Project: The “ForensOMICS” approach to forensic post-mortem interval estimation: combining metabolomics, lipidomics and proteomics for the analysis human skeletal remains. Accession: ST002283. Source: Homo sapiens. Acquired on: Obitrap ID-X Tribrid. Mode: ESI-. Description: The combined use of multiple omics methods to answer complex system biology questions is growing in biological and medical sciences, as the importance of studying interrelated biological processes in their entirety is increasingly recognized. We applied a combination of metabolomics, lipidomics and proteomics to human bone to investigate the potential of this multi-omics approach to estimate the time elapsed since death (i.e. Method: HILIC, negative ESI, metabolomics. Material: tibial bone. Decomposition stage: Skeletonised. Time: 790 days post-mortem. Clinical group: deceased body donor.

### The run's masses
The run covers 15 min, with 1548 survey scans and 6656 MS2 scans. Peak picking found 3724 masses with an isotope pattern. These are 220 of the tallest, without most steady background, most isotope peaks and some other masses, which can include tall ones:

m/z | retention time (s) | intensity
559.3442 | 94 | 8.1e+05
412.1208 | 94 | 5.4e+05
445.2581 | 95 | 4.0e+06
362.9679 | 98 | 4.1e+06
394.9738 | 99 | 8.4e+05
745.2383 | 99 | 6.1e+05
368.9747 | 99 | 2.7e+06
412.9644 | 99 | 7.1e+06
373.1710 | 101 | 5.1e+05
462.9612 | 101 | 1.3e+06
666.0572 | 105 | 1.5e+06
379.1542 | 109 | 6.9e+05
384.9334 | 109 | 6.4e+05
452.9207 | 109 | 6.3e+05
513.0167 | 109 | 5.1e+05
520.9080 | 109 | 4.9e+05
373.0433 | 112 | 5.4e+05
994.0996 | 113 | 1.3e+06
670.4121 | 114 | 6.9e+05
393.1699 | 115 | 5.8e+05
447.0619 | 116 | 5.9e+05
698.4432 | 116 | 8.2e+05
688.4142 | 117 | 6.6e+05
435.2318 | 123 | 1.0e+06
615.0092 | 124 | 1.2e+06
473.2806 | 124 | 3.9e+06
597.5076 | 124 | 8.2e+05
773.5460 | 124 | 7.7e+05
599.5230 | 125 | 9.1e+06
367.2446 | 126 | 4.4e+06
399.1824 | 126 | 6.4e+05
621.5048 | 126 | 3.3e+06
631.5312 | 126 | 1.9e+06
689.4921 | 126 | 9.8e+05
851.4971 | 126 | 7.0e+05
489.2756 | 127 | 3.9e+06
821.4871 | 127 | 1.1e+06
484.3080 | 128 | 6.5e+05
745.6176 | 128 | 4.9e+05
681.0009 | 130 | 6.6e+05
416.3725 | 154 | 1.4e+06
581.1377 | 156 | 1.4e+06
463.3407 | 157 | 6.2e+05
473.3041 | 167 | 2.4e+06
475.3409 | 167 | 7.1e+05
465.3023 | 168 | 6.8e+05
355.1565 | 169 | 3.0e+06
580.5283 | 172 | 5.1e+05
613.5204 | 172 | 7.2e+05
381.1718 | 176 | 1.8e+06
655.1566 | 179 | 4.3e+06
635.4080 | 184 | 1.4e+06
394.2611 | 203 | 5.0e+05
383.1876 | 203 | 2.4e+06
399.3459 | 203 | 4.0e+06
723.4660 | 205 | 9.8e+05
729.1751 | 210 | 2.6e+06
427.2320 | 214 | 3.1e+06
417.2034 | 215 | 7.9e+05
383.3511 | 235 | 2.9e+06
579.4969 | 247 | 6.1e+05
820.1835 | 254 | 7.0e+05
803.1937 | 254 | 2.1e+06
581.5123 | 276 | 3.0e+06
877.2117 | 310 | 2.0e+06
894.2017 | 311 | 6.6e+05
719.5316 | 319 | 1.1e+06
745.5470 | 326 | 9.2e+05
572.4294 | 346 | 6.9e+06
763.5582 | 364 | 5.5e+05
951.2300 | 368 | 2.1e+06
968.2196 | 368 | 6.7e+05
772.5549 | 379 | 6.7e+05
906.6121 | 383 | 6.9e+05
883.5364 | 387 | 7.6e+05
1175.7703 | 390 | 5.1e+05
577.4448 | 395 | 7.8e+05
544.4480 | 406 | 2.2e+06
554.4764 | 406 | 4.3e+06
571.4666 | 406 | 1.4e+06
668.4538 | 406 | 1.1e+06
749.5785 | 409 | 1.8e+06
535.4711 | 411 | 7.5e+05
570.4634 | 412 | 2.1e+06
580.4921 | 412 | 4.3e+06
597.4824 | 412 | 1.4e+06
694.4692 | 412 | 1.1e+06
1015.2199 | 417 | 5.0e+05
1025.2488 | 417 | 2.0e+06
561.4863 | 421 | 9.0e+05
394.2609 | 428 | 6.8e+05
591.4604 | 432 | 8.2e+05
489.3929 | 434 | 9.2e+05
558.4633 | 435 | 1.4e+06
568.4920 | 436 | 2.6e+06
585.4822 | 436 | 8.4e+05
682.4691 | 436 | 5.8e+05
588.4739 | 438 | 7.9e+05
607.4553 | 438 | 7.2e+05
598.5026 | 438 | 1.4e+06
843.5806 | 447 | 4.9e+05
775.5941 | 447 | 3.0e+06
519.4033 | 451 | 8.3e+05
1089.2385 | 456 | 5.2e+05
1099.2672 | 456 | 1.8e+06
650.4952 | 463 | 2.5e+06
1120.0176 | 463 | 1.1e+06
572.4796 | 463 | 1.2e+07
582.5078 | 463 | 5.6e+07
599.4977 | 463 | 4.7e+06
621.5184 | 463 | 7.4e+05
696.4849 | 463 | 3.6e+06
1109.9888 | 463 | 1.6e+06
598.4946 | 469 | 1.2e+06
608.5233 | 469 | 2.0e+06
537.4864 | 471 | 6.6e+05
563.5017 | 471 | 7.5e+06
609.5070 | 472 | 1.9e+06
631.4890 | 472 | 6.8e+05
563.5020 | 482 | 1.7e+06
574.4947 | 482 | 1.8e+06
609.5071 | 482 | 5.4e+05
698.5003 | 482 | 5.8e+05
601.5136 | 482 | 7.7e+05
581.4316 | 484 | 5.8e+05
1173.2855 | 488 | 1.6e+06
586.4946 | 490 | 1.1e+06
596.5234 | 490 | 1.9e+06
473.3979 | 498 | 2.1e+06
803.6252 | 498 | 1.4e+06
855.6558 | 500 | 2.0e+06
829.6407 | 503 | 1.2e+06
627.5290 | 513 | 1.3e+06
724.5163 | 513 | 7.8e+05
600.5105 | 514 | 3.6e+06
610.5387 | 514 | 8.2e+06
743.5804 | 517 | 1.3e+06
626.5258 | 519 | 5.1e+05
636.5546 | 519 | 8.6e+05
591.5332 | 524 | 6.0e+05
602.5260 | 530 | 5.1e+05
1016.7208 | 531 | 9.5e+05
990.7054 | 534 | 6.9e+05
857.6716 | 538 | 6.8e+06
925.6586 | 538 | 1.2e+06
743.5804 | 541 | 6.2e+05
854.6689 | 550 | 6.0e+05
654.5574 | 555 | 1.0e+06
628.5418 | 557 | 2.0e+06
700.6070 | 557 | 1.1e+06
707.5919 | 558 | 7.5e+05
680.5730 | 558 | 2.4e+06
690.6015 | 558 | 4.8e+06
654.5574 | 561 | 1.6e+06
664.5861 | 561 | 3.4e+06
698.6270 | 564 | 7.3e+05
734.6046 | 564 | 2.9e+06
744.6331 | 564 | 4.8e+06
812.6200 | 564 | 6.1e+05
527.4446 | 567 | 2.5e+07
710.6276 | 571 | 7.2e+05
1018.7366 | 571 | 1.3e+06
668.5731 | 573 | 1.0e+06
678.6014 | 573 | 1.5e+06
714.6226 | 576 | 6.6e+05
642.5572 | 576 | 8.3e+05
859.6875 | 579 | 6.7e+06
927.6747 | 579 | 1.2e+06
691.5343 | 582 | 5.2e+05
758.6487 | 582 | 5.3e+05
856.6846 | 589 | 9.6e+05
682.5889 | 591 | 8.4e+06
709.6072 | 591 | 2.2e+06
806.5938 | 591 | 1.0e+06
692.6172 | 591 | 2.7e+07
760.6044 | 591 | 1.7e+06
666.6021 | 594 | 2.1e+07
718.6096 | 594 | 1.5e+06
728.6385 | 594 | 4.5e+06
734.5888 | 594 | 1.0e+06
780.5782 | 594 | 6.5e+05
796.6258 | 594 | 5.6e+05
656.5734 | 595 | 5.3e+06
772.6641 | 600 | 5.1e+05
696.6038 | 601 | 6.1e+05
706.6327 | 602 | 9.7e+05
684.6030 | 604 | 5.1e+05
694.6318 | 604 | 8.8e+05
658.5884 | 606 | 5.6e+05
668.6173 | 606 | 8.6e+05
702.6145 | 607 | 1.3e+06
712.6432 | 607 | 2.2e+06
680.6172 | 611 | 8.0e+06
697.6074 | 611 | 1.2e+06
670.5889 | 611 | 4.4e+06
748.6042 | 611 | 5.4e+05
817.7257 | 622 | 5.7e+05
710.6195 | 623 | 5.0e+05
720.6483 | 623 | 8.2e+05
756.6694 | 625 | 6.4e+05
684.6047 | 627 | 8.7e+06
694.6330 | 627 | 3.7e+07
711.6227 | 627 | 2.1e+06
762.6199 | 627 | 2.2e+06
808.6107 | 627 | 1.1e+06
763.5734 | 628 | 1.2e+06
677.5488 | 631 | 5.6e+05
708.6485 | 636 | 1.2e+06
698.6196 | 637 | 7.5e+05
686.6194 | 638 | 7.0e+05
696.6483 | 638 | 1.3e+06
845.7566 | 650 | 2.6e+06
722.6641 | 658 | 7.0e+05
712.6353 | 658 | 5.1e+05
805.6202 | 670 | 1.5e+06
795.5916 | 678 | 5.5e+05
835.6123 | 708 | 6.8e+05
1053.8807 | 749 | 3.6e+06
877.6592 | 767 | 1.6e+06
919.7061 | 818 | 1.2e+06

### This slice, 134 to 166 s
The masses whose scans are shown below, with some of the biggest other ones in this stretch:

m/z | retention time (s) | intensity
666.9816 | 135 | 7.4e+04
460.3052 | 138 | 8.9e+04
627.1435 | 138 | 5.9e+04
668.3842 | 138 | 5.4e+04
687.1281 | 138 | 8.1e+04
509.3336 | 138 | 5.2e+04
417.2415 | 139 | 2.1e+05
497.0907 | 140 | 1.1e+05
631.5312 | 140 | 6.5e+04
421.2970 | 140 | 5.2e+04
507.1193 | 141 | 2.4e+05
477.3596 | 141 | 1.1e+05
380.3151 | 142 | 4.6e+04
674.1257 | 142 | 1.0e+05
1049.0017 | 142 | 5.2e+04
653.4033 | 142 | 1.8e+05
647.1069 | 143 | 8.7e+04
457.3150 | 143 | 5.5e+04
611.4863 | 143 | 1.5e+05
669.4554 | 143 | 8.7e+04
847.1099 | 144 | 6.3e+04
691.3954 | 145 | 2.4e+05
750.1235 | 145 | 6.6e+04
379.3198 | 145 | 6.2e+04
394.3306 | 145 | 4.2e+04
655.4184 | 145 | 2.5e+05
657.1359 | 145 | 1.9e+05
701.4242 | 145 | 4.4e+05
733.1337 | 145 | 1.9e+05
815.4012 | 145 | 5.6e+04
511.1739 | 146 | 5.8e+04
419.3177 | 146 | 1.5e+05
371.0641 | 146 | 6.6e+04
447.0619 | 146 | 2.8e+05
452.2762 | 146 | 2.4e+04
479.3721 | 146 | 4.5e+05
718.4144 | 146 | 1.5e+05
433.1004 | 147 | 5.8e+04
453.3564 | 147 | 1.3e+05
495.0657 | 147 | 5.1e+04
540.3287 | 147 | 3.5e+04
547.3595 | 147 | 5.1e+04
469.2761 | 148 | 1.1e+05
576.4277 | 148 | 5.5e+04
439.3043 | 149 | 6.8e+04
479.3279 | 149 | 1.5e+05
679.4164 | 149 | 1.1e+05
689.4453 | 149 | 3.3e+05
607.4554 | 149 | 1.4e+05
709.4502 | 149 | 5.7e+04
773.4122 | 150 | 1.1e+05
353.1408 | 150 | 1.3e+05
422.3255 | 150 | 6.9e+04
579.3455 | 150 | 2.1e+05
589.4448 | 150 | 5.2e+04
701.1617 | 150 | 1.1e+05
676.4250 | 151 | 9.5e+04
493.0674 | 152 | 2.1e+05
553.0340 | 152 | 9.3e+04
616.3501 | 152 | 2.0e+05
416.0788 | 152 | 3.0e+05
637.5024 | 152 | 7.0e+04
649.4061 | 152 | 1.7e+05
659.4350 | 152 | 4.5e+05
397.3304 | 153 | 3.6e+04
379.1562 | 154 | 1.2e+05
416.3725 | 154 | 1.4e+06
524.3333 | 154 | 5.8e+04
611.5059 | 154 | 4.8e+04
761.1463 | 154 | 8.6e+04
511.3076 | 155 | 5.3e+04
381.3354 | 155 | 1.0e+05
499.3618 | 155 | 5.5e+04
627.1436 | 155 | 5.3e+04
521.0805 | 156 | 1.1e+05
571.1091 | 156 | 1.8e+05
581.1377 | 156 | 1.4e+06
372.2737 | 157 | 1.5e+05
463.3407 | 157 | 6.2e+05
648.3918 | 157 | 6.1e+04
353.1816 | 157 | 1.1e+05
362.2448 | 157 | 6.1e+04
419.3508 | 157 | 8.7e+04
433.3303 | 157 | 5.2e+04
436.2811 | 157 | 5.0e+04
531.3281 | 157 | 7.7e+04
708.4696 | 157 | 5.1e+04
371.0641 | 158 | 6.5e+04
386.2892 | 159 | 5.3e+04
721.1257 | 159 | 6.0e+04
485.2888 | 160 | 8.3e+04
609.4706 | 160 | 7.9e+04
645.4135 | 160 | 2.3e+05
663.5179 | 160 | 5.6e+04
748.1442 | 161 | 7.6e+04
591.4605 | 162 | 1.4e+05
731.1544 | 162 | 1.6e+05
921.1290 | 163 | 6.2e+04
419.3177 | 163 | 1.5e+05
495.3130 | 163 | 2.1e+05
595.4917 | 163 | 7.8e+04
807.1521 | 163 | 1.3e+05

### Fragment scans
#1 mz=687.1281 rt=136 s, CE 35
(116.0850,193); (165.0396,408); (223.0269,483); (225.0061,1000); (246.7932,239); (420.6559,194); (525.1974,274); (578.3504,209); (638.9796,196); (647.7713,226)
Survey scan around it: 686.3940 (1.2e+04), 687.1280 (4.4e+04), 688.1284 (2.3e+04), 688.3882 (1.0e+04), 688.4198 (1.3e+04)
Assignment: No confident match or formula.

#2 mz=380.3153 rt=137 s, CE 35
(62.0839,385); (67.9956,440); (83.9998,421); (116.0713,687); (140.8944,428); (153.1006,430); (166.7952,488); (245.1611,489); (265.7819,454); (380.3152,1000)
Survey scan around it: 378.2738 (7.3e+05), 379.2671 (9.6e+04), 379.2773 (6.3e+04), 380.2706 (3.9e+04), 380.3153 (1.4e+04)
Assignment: The ion is C23H42NO3-. A better scan would help confirm this. Some main peaks are unassigned, so the spectrum may be mixed. The spectrum may be mixed.

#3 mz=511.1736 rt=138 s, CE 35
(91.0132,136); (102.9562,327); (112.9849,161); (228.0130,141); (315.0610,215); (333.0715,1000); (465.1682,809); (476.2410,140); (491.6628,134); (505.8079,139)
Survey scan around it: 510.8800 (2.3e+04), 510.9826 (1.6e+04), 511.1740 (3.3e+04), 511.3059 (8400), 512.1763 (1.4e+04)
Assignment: Mass differences fit CH2O2 to 465.1682. Tentative formulas, best first: C27H31N2O4S2- 0.12. The spectrum may be mixed.

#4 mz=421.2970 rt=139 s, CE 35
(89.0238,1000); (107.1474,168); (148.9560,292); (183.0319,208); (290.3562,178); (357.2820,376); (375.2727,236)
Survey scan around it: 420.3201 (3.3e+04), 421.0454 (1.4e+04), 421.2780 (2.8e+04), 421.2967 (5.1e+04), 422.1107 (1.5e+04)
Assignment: Mass differences fit CH2O2 + H2O to 357.2820. Tentative formulas, best first: C22H45O5S- 0.15.

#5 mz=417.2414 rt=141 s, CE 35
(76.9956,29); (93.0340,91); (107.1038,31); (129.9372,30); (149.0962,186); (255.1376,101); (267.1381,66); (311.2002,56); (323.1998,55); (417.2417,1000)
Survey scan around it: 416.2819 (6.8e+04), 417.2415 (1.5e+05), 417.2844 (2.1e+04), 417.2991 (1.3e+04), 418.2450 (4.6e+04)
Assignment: Ion C28H33O3-, likely [M-H]- of C28H34O3; structure open. Likely class: Benzene and substituted derivatives.
Fragment ions:
93.0340 = C6H5O-
149.0962 = C10H13O-
255.1376 = C17H19O2-
267.1381 = C18H19O2-
311.2002 = C21H27O2-
323.1998 = C22H27O2- loss of C6H6O
417.2417 = C28H33O3- (precursor)
Ranked candidates for C28H34O3 [M-H]-:
2,6-bis[(3-tert-butyl-2-hydroxyphenyl)methyl]phenol, CC(C)(C)c1cccc(Cc2cccc(Cc3cccc(C(C)(C)C)c3O)c2O)c1O 13%
CC(C)(C)c1ccc(O)c(Cc2cc(C(C)(C)C)cc(Cc3ccccc3O)c2O)c1 (in silico) 11%
none of these 76%

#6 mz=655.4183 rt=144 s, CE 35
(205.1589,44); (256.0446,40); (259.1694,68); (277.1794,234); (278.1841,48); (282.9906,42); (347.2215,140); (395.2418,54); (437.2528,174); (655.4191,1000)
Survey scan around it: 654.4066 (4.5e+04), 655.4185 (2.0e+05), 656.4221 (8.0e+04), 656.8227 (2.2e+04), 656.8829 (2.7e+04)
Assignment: [M-H]- of C39H60O8; best candidate, uncertain: CC(C)(C)c1cc(CCC(=O)OCC(CO)(CO)COC(=O)CCc2cc(C(C)(C)C)c(O)c(C(C)(C)C)c2)cc(C(C)(C)C)c1O. Likely class: Benzene and substituted derivatives.
Fragment ions:
205.1589 = C14H21O-
259.1694 = C17H23O2-
277.1794 = C17H25O3-
347.2215 = C21H31O4-
395.2418 = C22H35O6-
437.2528 = C24H37O7-
655.4191 = C39H59O8- (precursor)
Ranked candidates for C39H60O8 [M-H]-:
CC(C)(C)c1cc(CCC(=O)OCC(CO)(CO)COC(=O)CCc2cc(C(C)(C)C)c(O)c(C(C)(C)C)c2)cc(C(C)(C)C)c1O 62%
none of these 38%

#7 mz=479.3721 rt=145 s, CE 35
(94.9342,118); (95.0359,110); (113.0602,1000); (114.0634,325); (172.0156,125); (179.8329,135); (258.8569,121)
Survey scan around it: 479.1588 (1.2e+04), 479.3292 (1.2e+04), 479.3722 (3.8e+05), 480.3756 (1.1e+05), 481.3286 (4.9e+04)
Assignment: Best ion formula, uncertain: C29H51O5-.
Fragment ions:
95.0359 = C2H7O4-
113.0602 = C6H9O2-

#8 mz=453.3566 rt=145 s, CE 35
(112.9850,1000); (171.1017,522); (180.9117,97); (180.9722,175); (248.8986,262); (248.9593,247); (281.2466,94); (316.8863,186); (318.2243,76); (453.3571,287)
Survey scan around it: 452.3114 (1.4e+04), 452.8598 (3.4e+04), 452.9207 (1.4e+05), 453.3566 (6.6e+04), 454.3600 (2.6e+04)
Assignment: Best ion formula, uncertain: C27H49O5-. Another ion of the same compound would help confirm this. Some main peaks are unassigned, so the spectrum may be mixed. The spectrum may be mixed.

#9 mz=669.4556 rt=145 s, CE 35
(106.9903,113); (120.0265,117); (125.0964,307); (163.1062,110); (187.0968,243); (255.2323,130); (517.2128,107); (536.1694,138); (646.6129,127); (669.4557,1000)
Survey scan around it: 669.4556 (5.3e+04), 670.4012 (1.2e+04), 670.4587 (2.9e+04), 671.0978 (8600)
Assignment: Best ion formula, uncertain: C37H65O10-. A better scan would help confirm this.

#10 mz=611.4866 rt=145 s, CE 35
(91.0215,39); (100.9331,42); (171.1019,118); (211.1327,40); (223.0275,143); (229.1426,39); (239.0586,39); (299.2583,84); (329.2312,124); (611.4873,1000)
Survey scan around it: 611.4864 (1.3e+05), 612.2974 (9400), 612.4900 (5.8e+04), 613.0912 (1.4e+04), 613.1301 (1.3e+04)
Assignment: Best ion formula, uncertain: C36H67O7-. A better scan would help confirm this.

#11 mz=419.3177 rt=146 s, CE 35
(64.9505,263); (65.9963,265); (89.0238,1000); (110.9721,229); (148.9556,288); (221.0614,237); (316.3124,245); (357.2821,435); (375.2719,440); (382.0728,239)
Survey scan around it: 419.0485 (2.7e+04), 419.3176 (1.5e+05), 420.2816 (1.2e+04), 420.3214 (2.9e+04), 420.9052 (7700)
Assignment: Best ion formula, uncertain: C24H44NaO4-. Another ion of the same compound would help confirm this.

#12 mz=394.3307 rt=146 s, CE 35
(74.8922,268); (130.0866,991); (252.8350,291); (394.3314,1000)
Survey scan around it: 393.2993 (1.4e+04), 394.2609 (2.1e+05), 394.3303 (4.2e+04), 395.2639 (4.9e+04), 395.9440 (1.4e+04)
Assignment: Ion C24H44NO3-, likely [M-H]- of C24H45NO3; structure open. Likely class: Carboxylic acids and derivatives. The spectrum may be mixed.
Fragment ions:
130.0866 = C6H12NO2-
394.3314 = C24H44NO3- (precursor)

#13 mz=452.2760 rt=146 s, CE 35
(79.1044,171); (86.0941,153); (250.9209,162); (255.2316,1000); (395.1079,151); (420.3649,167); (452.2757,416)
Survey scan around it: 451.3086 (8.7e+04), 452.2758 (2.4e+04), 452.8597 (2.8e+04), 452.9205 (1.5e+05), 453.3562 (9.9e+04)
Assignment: Best ion formula, uncertain: C21H43NO7P-. The spectrum may be mixed.
Fragment ions:
255.2316 = C16H31O2-
452.2757 = C21H43NO7P- (precursor)

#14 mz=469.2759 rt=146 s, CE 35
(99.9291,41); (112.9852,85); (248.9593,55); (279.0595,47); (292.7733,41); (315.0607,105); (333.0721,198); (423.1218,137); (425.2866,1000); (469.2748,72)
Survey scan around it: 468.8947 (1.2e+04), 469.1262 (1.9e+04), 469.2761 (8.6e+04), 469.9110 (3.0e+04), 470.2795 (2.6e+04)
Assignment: Best ion formula, uncertain: C23H40F3O6-. Another ion of the same compound would help confirm this.
Fragment ions:
112.9852 = C2F3O2-
425.2866 = C22H40F3O4- loss of CO2
469.2748 = C23H40F3O6- (precursor)

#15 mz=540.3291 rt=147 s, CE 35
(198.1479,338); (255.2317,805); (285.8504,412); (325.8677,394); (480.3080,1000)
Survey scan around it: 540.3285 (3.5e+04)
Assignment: Fragments are those of a lysophosphatidylcholine. Mass fits LPC 16:0, C24H50NO7P, as [M+HCOO]-.
Fragment ions:
198.1479 = C11H20NO2-
255.2317 = C16H31O2-
480.3080 = C23H47NO7P- loss of C2H4O2

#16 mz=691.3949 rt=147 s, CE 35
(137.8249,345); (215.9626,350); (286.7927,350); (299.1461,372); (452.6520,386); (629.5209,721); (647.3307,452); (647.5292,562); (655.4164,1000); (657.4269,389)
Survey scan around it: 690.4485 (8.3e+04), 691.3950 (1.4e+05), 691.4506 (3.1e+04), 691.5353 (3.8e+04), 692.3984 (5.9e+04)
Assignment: Comes out with scan 6, and the two masses fit one molecule, C39H60O8, as [M-H]- there and [M+Cl]- here. That would make the ion C39H60ClO8-.

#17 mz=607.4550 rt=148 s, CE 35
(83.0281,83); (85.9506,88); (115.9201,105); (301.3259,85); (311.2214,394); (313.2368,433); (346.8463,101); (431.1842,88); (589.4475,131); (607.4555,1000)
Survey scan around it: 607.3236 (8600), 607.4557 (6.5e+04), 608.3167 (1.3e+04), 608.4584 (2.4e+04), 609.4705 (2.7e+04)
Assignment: Ion C36H63O7-, likely [M-H]- of C36H64O7; structure open. A better scan would help confirm this.
Fragment ions:
311.2214 = C18H31O4-
313.2368 = C18H33O4-
589.4475 = C36H61O6- loss of H2O
607.4555 = C36H63O7- (precursor)

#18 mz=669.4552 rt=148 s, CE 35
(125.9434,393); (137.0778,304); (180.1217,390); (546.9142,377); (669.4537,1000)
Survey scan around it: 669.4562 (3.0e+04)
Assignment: The ion is C37H65O10-. A better scan would help confirm this. Some main peaks are unassigned, so the spectrum may be mixed.

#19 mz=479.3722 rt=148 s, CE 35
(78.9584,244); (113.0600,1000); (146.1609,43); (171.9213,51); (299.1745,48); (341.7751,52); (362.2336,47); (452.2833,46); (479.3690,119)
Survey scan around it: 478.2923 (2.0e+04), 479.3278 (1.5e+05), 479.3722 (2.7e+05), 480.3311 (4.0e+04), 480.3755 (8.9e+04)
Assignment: Best ion formula, uncertain: C29H51O5-.
Fragment ions:
113.0600 = C6H9O2-
479.3690 = C29H51O5- (precursor)

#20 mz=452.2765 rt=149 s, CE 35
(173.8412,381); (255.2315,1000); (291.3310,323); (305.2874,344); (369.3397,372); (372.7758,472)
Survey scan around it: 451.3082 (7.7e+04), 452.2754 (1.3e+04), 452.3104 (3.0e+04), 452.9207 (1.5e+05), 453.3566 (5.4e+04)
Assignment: Best ion formula, uncertain: C21H43NO7P-. Some main peaks are unassigned, so the spectrum may be mixed. The spectrum may be mixed.

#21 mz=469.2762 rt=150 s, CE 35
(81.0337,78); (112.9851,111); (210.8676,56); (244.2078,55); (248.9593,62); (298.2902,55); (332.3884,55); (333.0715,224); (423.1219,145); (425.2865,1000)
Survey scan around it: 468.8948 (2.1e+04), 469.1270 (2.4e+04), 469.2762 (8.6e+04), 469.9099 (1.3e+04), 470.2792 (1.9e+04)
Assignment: Best ion formula, uncertain: C23H40F3O6-. Another ion of the same compound would help confirm this.
Fragment ions:
81.0337 = C5H5O-
112.9851 = C2F3O2-
425.2865 = C22H40F3O4- loss of CO2

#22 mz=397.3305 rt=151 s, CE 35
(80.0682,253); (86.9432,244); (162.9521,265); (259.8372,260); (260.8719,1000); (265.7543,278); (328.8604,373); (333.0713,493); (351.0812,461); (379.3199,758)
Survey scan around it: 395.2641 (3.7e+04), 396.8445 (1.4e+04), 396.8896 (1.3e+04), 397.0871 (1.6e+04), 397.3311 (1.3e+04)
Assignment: The ion is C24H45O4-. A better scan would help confirm this. Some main peaks are unassigned, so the spectrum may be mixed. The spectrum may be mixed.

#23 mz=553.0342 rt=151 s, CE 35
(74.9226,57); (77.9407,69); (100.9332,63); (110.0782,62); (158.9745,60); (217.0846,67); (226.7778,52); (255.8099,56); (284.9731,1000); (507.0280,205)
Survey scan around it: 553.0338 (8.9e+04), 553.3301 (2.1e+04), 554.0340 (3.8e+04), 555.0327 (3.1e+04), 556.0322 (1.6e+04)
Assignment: Likely inorganic or metal-containing ion.

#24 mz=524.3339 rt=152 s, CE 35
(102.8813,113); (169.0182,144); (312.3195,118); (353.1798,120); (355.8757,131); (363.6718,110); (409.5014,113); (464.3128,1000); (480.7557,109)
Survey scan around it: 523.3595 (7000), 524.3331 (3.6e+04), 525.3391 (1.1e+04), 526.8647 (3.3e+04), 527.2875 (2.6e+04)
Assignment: Best ion formula, uncertain: C25H51NO8P-. A better scan would help confirm this.
Fragment ions:
464.3128 = C23H47NO6P- loss of C2H4O2

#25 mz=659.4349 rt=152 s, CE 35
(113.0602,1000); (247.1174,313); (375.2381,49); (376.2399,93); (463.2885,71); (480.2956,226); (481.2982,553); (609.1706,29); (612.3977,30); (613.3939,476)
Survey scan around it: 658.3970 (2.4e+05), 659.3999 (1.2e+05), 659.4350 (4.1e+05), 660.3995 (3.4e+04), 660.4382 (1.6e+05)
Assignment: Mass differences fit C2H6O to 613.3939.

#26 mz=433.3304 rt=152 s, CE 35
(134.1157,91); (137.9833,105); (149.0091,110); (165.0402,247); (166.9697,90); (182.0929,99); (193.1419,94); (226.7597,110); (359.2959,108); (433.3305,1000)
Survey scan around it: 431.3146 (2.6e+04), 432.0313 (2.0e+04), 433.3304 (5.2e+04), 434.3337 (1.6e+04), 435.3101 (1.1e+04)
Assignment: Best ion formula, uncertain: C27H45O4-. A better scan would help confirm this.

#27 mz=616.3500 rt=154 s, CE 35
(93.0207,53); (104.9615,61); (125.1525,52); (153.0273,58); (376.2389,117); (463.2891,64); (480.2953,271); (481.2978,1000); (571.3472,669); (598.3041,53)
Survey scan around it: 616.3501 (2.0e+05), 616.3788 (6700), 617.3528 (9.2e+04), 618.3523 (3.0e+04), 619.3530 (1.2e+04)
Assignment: Tentative formulas, best first: C34H50NO9- 0.28.

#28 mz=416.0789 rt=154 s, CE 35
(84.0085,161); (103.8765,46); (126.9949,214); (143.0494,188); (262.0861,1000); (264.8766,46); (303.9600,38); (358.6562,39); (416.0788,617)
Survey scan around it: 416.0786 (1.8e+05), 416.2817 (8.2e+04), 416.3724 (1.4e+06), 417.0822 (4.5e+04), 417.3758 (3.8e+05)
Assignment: [M-H]- of C23H16ClN3O3; best candidate, uncertain: O=C(Nc1ccccc1)c1cc2ccccc2c(N=Nc2cc(Cl)ccc2O)c1O. Likely class: Naphthalenes. The spectrum may be mixed.
Fragment ions:
84.0085 = C3H2NO2-
126.9949 = C6H4ClO-
143.0494 = C10H7O-
262.0861 = C17H12NO2-
416.0788 = C23H15ClN3O3- (precursor)
Ranked candidates for C23H16ClN3O3 [M-H]-:
O=C(Nc1ccccc1)c1cc2ccccc2c(N=Nc2cc(Cl)ccc2O)c1O 54%
none of these 46%

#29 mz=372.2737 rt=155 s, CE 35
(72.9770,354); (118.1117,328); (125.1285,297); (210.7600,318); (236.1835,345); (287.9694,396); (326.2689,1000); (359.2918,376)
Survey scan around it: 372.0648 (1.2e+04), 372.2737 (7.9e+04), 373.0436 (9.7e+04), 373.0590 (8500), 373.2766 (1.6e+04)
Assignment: The ion is C20H38NO5-. A better scan would help confirm this. Some main peaks are unassigned, so the spectrum may be mixed.

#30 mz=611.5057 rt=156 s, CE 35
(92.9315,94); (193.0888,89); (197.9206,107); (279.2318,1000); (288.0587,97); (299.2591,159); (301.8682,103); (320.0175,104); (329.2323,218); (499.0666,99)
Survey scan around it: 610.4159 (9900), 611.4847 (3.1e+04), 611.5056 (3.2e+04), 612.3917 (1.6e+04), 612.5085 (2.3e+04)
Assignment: Ion C40H67O4-, likely [M-H]- of C40H68O4; structure open. Likely class: Fatty Acyls. A better scan would help confirm this.
Fragment ions:
279.2318 = C18H31O2-
299.2591 = C18H35O3-
Ranked candidates for C40H68O4 [M-H]-:
CCCCCC=CCC=CCC=CC(CCCCCCCC(=O)O)OC(=O)CCCCCCCC=CCC=CCCCCC 26%
CCCCCC=CCC=CCCCCCCCC(=O)OCC=CCOC(=O)CCCCCCCC=CCC=CCCCCC 4%
CCC=CCC=CCC=CCC=CCCCCCCCCC(=O)OC(C=CCCCCCCCC)CCCCCCC(=O)O 3%
none of these 67%

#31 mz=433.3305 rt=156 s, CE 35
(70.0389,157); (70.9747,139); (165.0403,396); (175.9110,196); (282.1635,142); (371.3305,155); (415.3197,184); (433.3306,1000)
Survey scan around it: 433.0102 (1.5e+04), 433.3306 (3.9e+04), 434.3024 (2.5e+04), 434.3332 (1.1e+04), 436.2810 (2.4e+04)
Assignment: The ion is C27H45O4-. A better scan would help confirm this.

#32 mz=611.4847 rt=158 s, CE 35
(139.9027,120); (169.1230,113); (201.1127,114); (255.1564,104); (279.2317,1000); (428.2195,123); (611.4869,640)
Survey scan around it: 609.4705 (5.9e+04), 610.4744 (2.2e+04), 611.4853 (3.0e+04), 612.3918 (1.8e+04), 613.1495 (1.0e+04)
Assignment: Best ion formula, uncertain: C36H67O7-. A better scan would help confirm this.
Fragment ions:
169.1230 = C10H17O2-
201.1127 = C10H17O4-
279.2317 = C18H31O2-
611.4869 = C36H67O7- (precursor)

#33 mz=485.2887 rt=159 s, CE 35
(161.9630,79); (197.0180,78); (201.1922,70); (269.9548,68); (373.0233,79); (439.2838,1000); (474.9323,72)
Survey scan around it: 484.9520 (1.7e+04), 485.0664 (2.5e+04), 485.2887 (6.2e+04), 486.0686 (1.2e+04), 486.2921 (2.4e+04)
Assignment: Mass differences fit CH2O2 to 439.2838. Tentative formulas, best first: C24H41N2O8- 0.19.

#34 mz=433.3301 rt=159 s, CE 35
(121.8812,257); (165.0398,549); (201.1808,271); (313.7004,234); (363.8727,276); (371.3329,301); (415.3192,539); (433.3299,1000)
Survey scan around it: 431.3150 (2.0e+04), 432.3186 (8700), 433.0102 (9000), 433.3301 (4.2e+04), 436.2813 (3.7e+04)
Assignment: The ion is C27H45O4-. A better scan would help confirm this.

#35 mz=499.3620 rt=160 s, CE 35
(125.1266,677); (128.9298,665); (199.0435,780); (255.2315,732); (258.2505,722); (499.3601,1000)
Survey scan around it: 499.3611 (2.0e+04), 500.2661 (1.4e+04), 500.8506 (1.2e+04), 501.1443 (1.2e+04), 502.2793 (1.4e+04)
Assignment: The ion is C28H51O7-. A better scan would help confirm this. Some main peaks are unassigned, so the spectrum may be mixed.

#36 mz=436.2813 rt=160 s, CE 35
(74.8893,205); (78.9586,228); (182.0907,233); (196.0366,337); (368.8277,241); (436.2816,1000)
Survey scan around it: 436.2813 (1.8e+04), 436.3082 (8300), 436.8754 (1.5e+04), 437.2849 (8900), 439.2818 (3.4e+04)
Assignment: Best ion formula, uncertain: C21H43NO6P-. A better scan would help confirm this. The spectrum may be mixed.

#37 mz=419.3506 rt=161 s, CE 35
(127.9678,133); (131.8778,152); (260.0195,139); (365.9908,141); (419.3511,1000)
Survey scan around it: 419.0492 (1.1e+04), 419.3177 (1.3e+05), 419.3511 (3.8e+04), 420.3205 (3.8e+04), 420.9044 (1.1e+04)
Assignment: The ion is C27H47O3-. May be an in-source fragment. The spectrum may be mixed.

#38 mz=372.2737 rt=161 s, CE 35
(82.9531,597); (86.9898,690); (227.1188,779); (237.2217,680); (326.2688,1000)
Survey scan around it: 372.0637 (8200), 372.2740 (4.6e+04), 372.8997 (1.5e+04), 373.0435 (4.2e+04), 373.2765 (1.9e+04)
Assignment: The ion is C20H38NO5-. A better scan would help confirm this. Some main peaks are unassigned, so the spectrum may be mixed.

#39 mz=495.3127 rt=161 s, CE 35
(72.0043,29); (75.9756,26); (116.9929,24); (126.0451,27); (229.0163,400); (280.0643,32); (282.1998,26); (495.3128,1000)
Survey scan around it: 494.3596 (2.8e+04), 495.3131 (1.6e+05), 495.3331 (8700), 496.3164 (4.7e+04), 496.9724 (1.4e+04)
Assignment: The ion is C28H47O5S-. Likely class: Prenol lipids. A better scan would help confirm this.
Fragment ions:
229.0163 = C9H9O5S-
495.3128 = C28H47O5S- (precursor)

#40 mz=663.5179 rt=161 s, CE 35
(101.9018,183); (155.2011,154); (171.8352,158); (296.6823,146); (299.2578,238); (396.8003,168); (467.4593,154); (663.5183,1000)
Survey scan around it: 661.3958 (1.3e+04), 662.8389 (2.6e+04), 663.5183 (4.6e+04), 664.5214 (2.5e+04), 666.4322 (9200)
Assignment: Best ion formula, uncertain: C44H69O4-. What was isolated is the M+2 isotope of that ion.

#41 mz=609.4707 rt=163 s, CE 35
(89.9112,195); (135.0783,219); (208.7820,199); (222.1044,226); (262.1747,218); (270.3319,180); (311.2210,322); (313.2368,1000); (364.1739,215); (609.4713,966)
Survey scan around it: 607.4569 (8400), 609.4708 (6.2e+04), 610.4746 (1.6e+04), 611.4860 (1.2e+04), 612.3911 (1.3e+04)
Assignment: Best ion formula, uncertain: C36H65O7-. Another ion of the same compound would help confirm this.
Fragment ions:
311.2210 = C18H31O4-
313.2368 = C18H33O4-
609.4713 = C36H65O7- (precursor)

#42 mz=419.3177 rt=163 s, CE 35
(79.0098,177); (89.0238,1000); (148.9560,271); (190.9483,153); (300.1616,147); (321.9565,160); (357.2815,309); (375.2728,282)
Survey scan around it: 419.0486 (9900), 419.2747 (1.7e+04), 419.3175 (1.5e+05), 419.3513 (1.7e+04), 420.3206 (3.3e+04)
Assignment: Tentative formulas, best first: C26H43O4- 0.26.

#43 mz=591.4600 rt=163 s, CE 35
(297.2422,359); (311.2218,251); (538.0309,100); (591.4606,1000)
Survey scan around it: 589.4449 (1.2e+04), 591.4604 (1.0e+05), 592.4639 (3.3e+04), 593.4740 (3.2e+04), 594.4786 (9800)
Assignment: Best ion formula, uncertain: C36H63O6-.
Fragment ions:
297.2422 = C18H33O3-
311.2218 = C18H31O4-
591.4606 = C36H63O6- (precursor)

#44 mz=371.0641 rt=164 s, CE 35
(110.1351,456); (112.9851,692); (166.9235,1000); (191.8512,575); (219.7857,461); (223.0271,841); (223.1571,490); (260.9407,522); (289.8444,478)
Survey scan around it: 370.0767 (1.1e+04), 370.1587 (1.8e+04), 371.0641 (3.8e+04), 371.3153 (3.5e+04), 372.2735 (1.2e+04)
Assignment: Likely inorganic or metal-containing ion.

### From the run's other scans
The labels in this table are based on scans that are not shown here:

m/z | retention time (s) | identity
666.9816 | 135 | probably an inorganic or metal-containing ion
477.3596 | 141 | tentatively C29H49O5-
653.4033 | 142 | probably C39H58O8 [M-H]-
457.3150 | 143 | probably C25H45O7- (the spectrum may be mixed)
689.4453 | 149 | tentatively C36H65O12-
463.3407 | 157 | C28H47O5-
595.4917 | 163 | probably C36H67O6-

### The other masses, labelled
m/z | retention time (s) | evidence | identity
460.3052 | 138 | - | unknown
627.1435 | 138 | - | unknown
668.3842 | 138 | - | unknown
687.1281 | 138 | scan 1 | unknown
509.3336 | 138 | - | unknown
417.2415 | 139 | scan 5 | probably C28H34O3 [M-H]-
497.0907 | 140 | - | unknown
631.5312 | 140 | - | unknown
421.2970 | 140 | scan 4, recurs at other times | unknown (perhaps background, or a peak's tail)
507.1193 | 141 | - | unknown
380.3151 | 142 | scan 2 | probably C23H42NO3- (the spectrum may be mixed)
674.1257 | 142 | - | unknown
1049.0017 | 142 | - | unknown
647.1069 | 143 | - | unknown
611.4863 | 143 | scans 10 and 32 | tentatively C36H67O7-
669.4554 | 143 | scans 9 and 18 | tentatively C37H65O10-
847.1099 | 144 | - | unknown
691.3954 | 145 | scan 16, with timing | probably [M+Cl]- of the molecule that gives 655.4184 (C39H60O8), usually a lab contaminant
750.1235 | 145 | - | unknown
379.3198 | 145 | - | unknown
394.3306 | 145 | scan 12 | probably C24H45NO3 [M-H]- (the spectrum may be mixed)
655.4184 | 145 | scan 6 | tentatively CC(C)(C)c1cc(CCC(=O)OCC(CO)(CO)COC(=O)CCc2cc(C(C)(C)C)c(O)c(C(C)(C)C)c2)cc(C(C)(C)C)c1O, C39H60O8 [M-H]-, usually a lab contaminant
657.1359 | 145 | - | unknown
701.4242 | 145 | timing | probably [M+HCOO]- of the molecule that gives 655.4184 (C39H60O8), usually a lab contaminant
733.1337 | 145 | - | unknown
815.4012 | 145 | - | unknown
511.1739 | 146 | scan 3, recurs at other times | unknown (perhaps background, or a peak's tail)
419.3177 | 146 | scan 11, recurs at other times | tentatively C24H44NaO4- (perhaps background, or a peak's tail)
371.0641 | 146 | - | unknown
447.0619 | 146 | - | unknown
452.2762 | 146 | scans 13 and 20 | tentatively C21H43NO7P- (the spectrum may be mixed)
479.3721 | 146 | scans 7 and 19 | tentatively C29H51O5-
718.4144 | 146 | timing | probably [M+NO3]- of the molecule that gives 655.4184 (C39H60O8), usually a lab contaminant
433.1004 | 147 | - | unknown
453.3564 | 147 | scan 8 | tentatively C27H49O5- (the spectrum may be mixed)
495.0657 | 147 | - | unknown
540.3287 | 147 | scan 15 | LPC 16:0, C24H50NO7P [M+HCOO]-
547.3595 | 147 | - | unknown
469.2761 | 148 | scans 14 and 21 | tentatively C23H40F3O6-
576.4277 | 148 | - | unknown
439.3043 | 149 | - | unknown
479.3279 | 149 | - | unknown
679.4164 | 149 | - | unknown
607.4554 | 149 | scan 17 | probably C36H64O7 [M-H]-
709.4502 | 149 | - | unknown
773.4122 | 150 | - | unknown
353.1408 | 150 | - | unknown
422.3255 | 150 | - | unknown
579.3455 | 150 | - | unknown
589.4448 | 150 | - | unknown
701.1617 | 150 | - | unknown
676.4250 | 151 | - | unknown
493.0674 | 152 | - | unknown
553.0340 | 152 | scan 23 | probably an inorganic or metal-containing ion
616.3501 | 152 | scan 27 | unknown
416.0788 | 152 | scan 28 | tentatively O=C(Nc1ccccc1)c1cc2ccccc2c(N=Nc2cc(Cl)ccc2O)c1O, C23H16ClN3O3 [M-H]- (the spectrum may be mixed)
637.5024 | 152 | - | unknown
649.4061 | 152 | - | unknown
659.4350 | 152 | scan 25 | unknown
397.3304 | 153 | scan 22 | probably C24H45O4- (the spectrum may be mixed)
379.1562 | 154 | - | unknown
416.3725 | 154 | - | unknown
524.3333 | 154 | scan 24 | tentatively C25H51NO8P-
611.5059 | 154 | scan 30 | probably C40H68O4 [M-H]-
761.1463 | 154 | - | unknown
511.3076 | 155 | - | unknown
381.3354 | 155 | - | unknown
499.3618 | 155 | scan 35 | probably C28H51O7- (the spectrum may be mixed)
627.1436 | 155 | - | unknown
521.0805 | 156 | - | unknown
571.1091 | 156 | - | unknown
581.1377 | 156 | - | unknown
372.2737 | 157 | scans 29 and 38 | probably C20H38NO5- (the spectrum may be mixed)
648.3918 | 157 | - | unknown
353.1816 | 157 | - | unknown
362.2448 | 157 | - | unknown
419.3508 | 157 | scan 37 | probably C27H47O3- (the spectrum may be mixed)
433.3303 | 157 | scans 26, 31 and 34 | tentatively C27H45O4-
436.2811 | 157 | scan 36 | tentatively C21H43NO6P- (the spectrum may be mixed)
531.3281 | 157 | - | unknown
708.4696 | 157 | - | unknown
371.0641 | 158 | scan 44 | probably an inorganic or metal-containing ion
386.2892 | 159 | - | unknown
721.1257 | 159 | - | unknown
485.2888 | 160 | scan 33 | unknown
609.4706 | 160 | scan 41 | tentatively C36H65O7-
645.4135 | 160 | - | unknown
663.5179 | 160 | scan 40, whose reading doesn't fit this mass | unknown
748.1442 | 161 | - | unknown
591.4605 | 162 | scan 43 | tentatively C36H63O6-
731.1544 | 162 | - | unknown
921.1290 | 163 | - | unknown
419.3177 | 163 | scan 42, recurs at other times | unknown (perhaps background, or a peak's tail)
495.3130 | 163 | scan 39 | probably C28H47O5S-
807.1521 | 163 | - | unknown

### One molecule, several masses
- At 145 s, 4 masses probably come from one molecule, tentatively CC(C)(C)c1cc(CCC(=O)OCC(CO)(CO)COC(=O)CCc2cc(C(C)(C)C)c(O)c(C(C)(C)C)c2)cc(C(C)(C)C)c1O (C39H60O8), usually a lab contaminant: 655.4184 [M-H]-, 701.4242 [M+HCOO]-, 691.3954 [M+Cl]- and 718.4144 [M+NO3]-.